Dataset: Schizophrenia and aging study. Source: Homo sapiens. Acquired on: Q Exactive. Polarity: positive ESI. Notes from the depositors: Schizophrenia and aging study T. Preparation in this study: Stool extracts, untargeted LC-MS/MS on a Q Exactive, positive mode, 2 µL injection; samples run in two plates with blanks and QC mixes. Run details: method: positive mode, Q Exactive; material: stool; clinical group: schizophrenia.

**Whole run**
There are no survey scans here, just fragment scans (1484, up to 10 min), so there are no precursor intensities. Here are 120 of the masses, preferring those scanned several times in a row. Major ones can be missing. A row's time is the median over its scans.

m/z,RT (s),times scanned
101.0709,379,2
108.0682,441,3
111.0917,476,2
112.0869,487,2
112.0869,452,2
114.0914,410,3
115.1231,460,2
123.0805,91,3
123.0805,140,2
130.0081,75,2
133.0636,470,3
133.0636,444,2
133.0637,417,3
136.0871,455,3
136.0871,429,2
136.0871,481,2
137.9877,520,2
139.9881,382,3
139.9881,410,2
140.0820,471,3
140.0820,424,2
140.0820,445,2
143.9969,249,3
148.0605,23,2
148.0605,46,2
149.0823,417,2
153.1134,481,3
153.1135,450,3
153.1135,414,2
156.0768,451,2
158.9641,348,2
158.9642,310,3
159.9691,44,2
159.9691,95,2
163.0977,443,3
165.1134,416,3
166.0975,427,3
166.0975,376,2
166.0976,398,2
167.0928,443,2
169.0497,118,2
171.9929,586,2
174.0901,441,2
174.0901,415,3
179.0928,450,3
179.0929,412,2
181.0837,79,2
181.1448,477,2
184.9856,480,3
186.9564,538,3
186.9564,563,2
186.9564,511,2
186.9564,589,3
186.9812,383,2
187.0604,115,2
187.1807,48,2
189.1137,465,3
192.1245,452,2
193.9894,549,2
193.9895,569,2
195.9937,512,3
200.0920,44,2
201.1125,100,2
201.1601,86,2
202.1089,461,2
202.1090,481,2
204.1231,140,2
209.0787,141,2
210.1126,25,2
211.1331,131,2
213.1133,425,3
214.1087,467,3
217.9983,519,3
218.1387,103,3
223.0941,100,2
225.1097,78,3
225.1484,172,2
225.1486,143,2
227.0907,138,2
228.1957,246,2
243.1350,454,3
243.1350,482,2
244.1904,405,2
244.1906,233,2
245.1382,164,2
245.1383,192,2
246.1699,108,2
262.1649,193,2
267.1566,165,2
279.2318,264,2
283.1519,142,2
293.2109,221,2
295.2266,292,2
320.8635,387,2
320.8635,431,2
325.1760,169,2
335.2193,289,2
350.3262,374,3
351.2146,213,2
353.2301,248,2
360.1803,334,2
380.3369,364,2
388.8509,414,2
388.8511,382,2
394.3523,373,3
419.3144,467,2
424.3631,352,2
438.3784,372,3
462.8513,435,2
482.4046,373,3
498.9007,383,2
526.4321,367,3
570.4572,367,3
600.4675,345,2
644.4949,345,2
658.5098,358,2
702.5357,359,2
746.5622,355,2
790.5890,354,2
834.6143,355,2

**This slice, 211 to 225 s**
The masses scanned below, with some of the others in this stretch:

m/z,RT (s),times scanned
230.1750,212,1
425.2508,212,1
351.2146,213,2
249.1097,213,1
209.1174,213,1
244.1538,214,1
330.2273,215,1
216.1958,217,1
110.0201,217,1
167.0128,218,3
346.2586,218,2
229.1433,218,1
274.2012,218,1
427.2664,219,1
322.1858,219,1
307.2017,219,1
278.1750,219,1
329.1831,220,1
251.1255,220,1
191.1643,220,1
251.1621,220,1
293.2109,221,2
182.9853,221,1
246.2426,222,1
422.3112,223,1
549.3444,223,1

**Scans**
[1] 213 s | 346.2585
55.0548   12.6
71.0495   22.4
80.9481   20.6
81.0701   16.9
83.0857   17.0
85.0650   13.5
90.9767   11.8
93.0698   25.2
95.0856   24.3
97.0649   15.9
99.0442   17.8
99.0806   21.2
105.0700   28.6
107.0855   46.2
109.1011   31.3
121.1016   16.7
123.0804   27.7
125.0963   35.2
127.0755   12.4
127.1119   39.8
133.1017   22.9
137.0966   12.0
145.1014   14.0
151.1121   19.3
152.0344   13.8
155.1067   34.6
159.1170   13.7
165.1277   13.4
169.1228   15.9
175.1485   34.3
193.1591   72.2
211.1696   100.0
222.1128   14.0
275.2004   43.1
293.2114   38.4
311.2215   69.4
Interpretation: Likely formula C18H32O5 ([M+NH4]+, ion C18H36NO5+). (p = 0.90).
Peak assignments: m/z 55.0548 C4H7+ | m/z 71.0495 C4H7O+ | m/z 81.0701 C6H9+ | m/z 83.0857 C6H11+ | m/z 85.0650 C5H9O+ | m/z 93.0698 C7H9+ | m/z 95.0856 C7H11+ | m/z 97.0649 C6H9O+ | m/z 99.0442 C5H7O2+ | m/z 99.0806 C6H11O+ | m/z 105.0700 C8H9+ | m/z 107.0855 C8H11+ | m/z 109.1011 C8H13+ | m/z 121.1016 C9H13+ | m/z 123.0804 C8H11O+ | m/z 125.0963 C8H13O+ | m/z 127.0755 C7H11O2+ | m/z 127.1119 C8H15O+ | m/z 133.1017 C10H13+ | m/z 137.0966 C9H13O+ | m/z 145.1014 C11H13+ | m/z 151.1121 C10H15O+ | m/z 155.1067 C9H15O2+ | m/z 159.1170 C12H15+ | m/z 165.1277 C11H17O+ | m/z 169.1228 C10H17O2+ | m/z 175.1485 C13H19+ | m/z 211.1696 C13H23O2+ | m/z 275.2004 C18H27O2+ | m/z 293.2114 C18H29O3+ loss of 2 H2O + NH3 | m/z 311.2215 C18H31O4+ loss of H2O + NH3

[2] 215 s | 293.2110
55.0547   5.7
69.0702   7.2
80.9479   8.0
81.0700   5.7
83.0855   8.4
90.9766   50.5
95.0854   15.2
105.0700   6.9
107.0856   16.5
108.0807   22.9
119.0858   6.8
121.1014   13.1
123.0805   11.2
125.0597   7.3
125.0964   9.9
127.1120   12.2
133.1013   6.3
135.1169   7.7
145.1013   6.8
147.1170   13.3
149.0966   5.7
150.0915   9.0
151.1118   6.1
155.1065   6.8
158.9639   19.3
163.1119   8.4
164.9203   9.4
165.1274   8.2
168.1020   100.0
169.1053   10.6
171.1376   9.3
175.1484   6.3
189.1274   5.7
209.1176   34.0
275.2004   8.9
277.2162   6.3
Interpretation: Likely formula C18H28O3 ([M+H]+, ion C18H29O3+). Much of the strong signal is not assigned to this ion.

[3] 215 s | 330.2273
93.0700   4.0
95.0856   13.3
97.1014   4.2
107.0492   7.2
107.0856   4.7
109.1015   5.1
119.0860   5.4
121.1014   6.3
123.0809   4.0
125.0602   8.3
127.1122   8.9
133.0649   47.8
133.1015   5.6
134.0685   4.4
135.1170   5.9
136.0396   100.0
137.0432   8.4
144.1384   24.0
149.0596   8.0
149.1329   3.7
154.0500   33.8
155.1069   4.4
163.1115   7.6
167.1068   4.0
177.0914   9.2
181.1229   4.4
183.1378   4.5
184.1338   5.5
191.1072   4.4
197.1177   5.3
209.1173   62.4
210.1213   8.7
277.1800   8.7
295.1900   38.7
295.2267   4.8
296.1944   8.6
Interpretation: Best ion formula, uncertain: C17H32NO5+. (p = 0.81).
Peak assignments: m/z 95.0856 C7H11+ | m/z 97.1014 C7H13+ | m/z 107.0492 C7H7O+ | m/z 107.0856 C8H11+ | m/z 109.1015 C8H13+ | m/z 119.0860 C9H11+ | m/z 121.1014 C9H13+ | m/z 123.0809 C8H11O+ | m/z 125.0602 C7H9O2+ | m/z 127.1122 C8H15O+ | m/z 133.0649 C9H9O+ | m/z 133.1015 C10H13+ | m/z 135.1170 C10H15+ | m/z 149.0596 C9H9O2+ | m/z 154.0500 C7H8NO3+ | m/z 155.1069 C9H15O2+ | m/z 163.1115 C11H15O+ | m/z 177.0914 C11H13O2+ | m/z 181.1229 C11H17O2+ | m/z 183.1378 C11H19O2+ | m/z 184.1338 C10H18NO2+ | m/z 197.1177 C11H17O3+ | m/z 277.1800 C17H25O3+ loss of 2 H2O + NH3 | m/z 295.1900 C17H27O4+ loss of H2O + NH3

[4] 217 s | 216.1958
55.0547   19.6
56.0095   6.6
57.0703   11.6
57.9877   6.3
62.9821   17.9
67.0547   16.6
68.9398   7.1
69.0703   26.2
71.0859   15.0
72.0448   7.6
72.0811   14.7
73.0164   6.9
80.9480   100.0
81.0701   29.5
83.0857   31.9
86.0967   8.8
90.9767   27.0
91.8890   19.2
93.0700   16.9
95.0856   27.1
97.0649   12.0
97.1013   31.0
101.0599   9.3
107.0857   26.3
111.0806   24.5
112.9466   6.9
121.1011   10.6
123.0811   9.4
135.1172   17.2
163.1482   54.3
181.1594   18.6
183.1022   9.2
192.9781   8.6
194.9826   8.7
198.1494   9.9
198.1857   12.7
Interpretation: Likely formula C12H22O2 ([M+NH4]+, ion C12H26NO2+). This scan alone may not settle the call. (p = 0.90).
Peak assignments: m/z 55.0547 C4H7+ | m/z 57.0703 C4H9+ | m/z 67.0547 C5H7+ | m/z 69.0703 C5H9+ | m/z 71.0859 C5H11+ | m/z 81.0701 C6H9+ | m/z 83.0857 C6H11+ | m/z 93.0700 C7H9+ | m/z 95.0856 C7H11+ | m/z 97.0649 C6H9O+ | m/z 97.1013 C7H13+ | m/z 101.0599 C5H9O2+ | m/z 107.0857 C8H11+ | m/z 111.0806 C7H11O+ | m/z 121.1011 C9H13+ | m/z 135.1172 C10H15+ | m/z 163.1482 C12H19+ loss of 2 H2O + NH3 | m/z 181.1594 C12H21O+ loss of H2O + NH3 | m/z 198.1857 C12H24NO+ loss of H2O

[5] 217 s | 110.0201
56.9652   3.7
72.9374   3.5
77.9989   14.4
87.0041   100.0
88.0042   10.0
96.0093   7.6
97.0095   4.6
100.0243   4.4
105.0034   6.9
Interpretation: Likely inorganic or metal-containing ion. This scan alone may not settle the call. (p = 0.89)

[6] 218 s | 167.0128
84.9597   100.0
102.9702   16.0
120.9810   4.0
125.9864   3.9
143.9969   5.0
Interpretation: Likely inorganic or metal-containing ion. (p = 0.80)

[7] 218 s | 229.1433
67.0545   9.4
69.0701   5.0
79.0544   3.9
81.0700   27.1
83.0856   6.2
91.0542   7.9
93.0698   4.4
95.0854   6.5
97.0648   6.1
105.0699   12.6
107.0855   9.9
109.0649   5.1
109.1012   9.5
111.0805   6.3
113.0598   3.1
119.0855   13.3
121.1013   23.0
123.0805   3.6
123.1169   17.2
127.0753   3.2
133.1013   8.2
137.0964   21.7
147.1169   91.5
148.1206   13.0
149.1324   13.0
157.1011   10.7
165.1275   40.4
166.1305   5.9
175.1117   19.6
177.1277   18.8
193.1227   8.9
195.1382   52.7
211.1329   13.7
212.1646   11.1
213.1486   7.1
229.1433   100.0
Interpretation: Level 3: C12H20O4 | [M+H]+ | FA 12:2;O2 or isomer.
Peak assignments: m/z 67.0545 C5H7+ | m/z 69.0701 C5H9+ | m/z 79.0544 C6H7+ | m/z 81.0700 C6H9+ | m/z 83.0856 C6H11+ | m/z 91.0542 C7H7+ | m/z 93.0698 C7H9+ | m/z 95.0854 C7H11+ | m/z 97.0648 C6H9O+ | m/z 105.0699 C8H9+ | m/z 107.0855 C8H11+ | m/z 109.0649 C7H9O+ | m/z 109.1012 C8H13+ | m/z 113.0598 C6H9O2+ | m/z 119.0855 C9H11+ | m/z 121.1013 C9H13+ | m/z 123.0805 C8H11O+ | m/z 123.1169 C9H15+ | m/z 127.0753 C7H11O2+ | m/z 133.1013 C10H13+ | m/z 147.1169 C11H15+ | m/z 157.1011 C12H13+ | m/z 165.1275 C11H17O+ loss of CH2O2 + H2O | m/z 175.1117 C12H15O+ loss of 3 H2O | m/z 193.1227 C12H17O2+ loss of 2 H2O | m/z 229.1433 C12H21O4+ (precursor)

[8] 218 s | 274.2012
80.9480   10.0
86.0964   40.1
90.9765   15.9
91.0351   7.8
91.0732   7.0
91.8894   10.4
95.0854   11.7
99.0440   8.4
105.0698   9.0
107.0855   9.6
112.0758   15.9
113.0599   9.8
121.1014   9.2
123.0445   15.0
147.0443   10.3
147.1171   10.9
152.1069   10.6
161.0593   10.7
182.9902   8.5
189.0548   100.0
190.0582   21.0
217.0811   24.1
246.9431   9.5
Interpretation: The ion is C14H28NO4+. This scan alone may not settle the call.

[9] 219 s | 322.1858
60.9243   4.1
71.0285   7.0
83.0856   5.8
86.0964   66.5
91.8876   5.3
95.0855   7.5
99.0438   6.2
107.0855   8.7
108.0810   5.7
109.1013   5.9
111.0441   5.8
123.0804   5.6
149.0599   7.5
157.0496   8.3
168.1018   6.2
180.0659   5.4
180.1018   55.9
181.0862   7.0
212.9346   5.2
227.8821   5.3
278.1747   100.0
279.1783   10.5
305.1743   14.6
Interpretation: Best ion formula, uncertain: C14H28NO7+. This scan alone may not settle the call.

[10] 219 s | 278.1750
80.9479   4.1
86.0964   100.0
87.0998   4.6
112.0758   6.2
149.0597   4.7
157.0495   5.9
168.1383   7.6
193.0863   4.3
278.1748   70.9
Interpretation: The ion is C16H24NO3+. (p = 1.00).
Peak assignments: m/z 86.0964 C5H12N+ | m/z 112.0758 C6H10NO+ | m/z 149.0597 C9H9O2+ | m/z 168.1383 C10H18NO+ | m/z 193.0863 C11H13O3+ loss of C5H11N | m/z 278.1748 C16H24NO3+ (precursor)

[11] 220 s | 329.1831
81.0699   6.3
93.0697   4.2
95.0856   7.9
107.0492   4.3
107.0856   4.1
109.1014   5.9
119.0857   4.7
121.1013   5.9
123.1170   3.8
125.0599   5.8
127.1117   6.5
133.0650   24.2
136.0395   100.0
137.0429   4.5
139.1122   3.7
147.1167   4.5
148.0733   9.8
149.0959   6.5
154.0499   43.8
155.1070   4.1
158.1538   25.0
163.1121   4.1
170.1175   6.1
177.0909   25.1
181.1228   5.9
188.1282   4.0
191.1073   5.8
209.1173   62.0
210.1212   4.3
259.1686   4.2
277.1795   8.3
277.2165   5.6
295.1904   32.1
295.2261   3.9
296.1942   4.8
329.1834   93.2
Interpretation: Best ion formula, uncertain: C17H26N2NaO3+. This scan alone may not settle the call. (p = 0.73).
Peak assignments: m/z 81.0699 C6H9+ | m/z 93.0697 C7H9+ | m/z 95.0856 C7H11+ | m/z 107.0492 C7H7O+ | m/z 107.0856 C8H11+ | m/z 109.1014 C8H13+ | m/z 119.0857 C9H11+ | m/z 121.1013 C9H13+ | m/z 125.0599 C7H9O2+ | m/z 127.1117 C8H15O+ | m/z 133.0650 C9H9O+ | m/z 136.0395 C7H6NO2+ | m/z 147.1167 C11H15+ | m/z 148.0733 C7H11NNaO+ | m/z 149.0959 C10H13O+ | m/z 154.0499 C7H8NO3+ | m/z 155.1070 C9H15O2+ | m/z 158.1538 C9H20NO+ | m/z 163.1121 C11H15O+ | m/z 170.1175 C9H16NO2+ | m/z 177.0909 C11H13O2+ | m/z 181.1228 C11H17O2+ | m/z 191.1073 C12H15O2+ | m/z 209.1173 C12H17O3+ | m/z 259.1686 C17H23O2+ loss of H3N2NaO | m/z 277.1795 C17H25O3+ loss of HN2Na | m/z 329.1834 C17H26N2NaO3+ (precursor)

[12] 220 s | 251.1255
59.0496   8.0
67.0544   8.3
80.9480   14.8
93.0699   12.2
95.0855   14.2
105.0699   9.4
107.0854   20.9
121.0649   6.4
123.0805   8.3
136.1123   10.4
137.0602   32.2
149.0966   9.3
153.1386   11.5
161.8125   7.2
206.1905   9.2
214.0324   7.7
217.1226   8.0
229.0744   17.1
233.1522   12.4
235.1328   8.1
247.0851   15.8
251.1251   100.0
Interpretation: Appears at about the same time as scan 7, and the two masses fit one molecule, C12H20O4, as [M+H]+ there and [M+Na]+ here. So this ion is probably C12H20NaO4+.
Peak assignments: m/z 59.0496 C3H7O+ | m/z 67.0544 C5H7+ | m/z 93.0699 C7H9+ | m/z 95.0855 C7H11+ | m/z 105.0699 C8H9+ | m/z 107.0854 C8H11+ | m/z 121.0649 C8H9O+ | m/z 123.0805 C8H11O+ | m/z 137.0602 C8H9O2+ | m/z 149.0966 C10H13O+ | m/z 251.1251 C12H20NaO4+ (precursor)

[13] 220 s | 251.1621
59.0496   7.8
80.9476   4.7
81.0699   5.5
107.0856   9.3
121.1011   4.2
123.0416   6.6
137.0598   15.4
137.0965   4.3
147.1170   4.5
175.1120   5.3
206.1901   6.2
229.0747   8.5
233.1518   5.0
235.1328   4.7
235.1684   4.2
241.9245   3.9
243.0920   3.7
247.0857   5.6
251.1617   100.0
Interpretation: Best ion formula, uncertain: C13H24NaO3+. This scan alone may not settle the call.

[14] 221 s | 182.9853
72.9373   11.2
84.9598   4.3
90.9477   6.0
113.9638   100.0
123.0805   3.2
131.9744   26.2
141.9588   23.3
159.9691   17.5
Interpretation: Likely inorganic or metal-containing ion. (p = 0.80)

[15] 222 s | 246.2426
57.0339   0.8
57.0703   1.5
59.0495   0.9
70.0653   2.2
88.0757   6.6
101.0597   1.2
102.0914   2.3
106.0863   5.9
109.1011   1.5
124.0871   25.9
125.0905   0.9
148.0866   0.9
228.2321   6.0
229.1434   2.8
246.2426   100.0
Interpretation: The ion is C14H32NO2+.

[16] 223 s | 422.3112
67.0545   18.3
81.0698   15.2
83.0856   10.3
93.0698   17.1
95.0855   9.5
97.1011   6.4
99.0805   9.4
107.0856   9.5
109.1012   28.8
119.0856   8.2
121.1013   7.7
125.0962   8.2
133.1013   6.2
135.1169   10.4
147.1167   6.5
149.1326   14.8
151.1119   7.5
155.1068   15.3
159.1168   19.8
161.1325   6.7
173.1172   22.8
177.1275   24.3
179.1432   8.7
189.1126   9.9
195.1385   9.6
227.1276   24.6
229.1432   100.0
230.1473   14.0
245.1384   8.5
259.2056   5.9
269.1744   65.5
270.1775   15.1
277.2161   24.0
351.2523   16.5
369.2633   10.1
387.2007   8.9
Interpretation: Tentatively the lipid MG 18:1;O3 (C21H40O7, [M+NH4]+). (p = 0.51).
Peak assignments: m/z 67.0545 C5H7+ | m/z 81.0698 C6H9+ | m/z 83.0856 C6H11+ | m/z 93.0698 C7H9+ | m/z 95.0855 C7H11+ | m/z 97.1011 C7H13+ | m/z 99.0805 C6H11O+ | m/z 107.0856 C8H11+ | m/z 109.1012 C8H13+ | m/z 119.0856 C9H11+ | m/z 121.1013 C9H13+ | m/z 125.0962 C8H13O+ | m/z 133.1013 C10H13+ | m/z 135.1169 C10H15+ | m/z 147.1167 C11H15+ | m/z 149.1326 C11H17+ | m/z 151.1119 C10H15O+ | m/z 155.1068 C9H15O2+ | m/z 159.1168 C12H15+ | m/z 161.1325 C12H17+ | m/z 173.1172 C9H17O3+ | m/z 177.1275 C12H17O+ | m/z 179.1432 C12H19O+ | m/z 189.1126 C9H17O4+ | m/z 195.1385 C12H19O2+ | m/z 227.1276 C12H19O4+ | m/z 229.1432 C12H21O4+ | m/z 259.2056 C18H27O+ | m/z 277.2161 C18H29O2+ | m/z 351.2523 C21H35O4+ | m/z 369.2633 C21H37O5+ loss of 2 H2O + NH3

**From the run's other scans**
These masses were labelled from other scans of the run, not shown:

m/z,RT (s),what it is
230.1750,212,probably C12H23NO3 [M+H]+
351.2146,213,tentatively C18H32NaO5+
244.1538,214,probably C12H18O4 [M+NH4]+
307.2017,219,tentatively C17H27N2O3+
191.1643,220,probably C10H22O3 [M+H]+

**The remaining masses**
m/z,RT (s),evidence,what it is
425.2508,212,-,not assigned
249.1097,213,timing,probably [M+Na]+ of the molecule that gives 244.1538 (C12H18O4)
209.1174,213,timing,probably [M+H-H2O]+ of the molecule that gives 244.1538 (C12H18O4)
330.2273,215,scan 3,tentatively C17H32NO5+
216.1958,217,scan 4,probably C12H22O2 [M+NH4]+
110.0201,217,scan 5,probably an inorganic or metal-containing ion
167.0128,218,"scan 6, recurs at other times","probably an inorganic or metal-containing ion (perhaps background, or a peak's tail)"
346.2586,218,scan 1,probably C18H32O5 [M+NH4]+
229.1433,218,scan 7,"tentatively FA 12:2;O2 or an isomer, C12H20O4 [M+H]+"
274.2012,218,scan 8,probably C14H28NO4+
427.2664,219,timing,probably [M+Na]+ of the molecule that gives 422.3112 (tentatively MG 18:1;O3)
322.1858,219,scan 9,tentatively C14H28NO7+
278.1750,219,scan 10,C16H24NO3+
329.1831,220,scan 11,tentatively C17H26N2NaO3+
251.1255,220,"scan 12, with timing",probably [M+Na]+ of the molecule that gives 229.1433 (tentatively FA 12:2;O2 or an isomer)
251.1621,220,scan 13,tentatively C13H24NaO3+
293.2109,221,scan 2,probably C18H28O3 [M+H]+ (the spectrum may be mixed)
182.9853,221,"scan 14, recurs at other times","probably an inorganic or metal-containing ion (perhaps background, or a peak's tail)"
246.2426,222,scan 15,probably C14H32NO2+
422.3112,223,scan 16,"tentatively MG 18:1;O3, C21H40O7 [M+NH4]+"
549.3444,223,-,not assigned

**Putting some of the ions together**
- At 214 s, 3 masses probably come from one molecule, C12H18O4: 244.1538 [M+NH4]+, 249.1097 [M+Na]+ and 209.1174 [M+H-H2O]+.
- At 218 s, 2 masses probably come from one molecule, tentatively FA 12:2;O2 or an isomer (C12H20O4): 229.1433 [M+H]+ and 251.1255 [M+Na]+.
- At 223 s, 2 masses probably come from one molecule, tentatively MG 18:1;O3 (C21H40O7): 422.3112 [M+NH4]+ and 427.2664 [M+Na]+.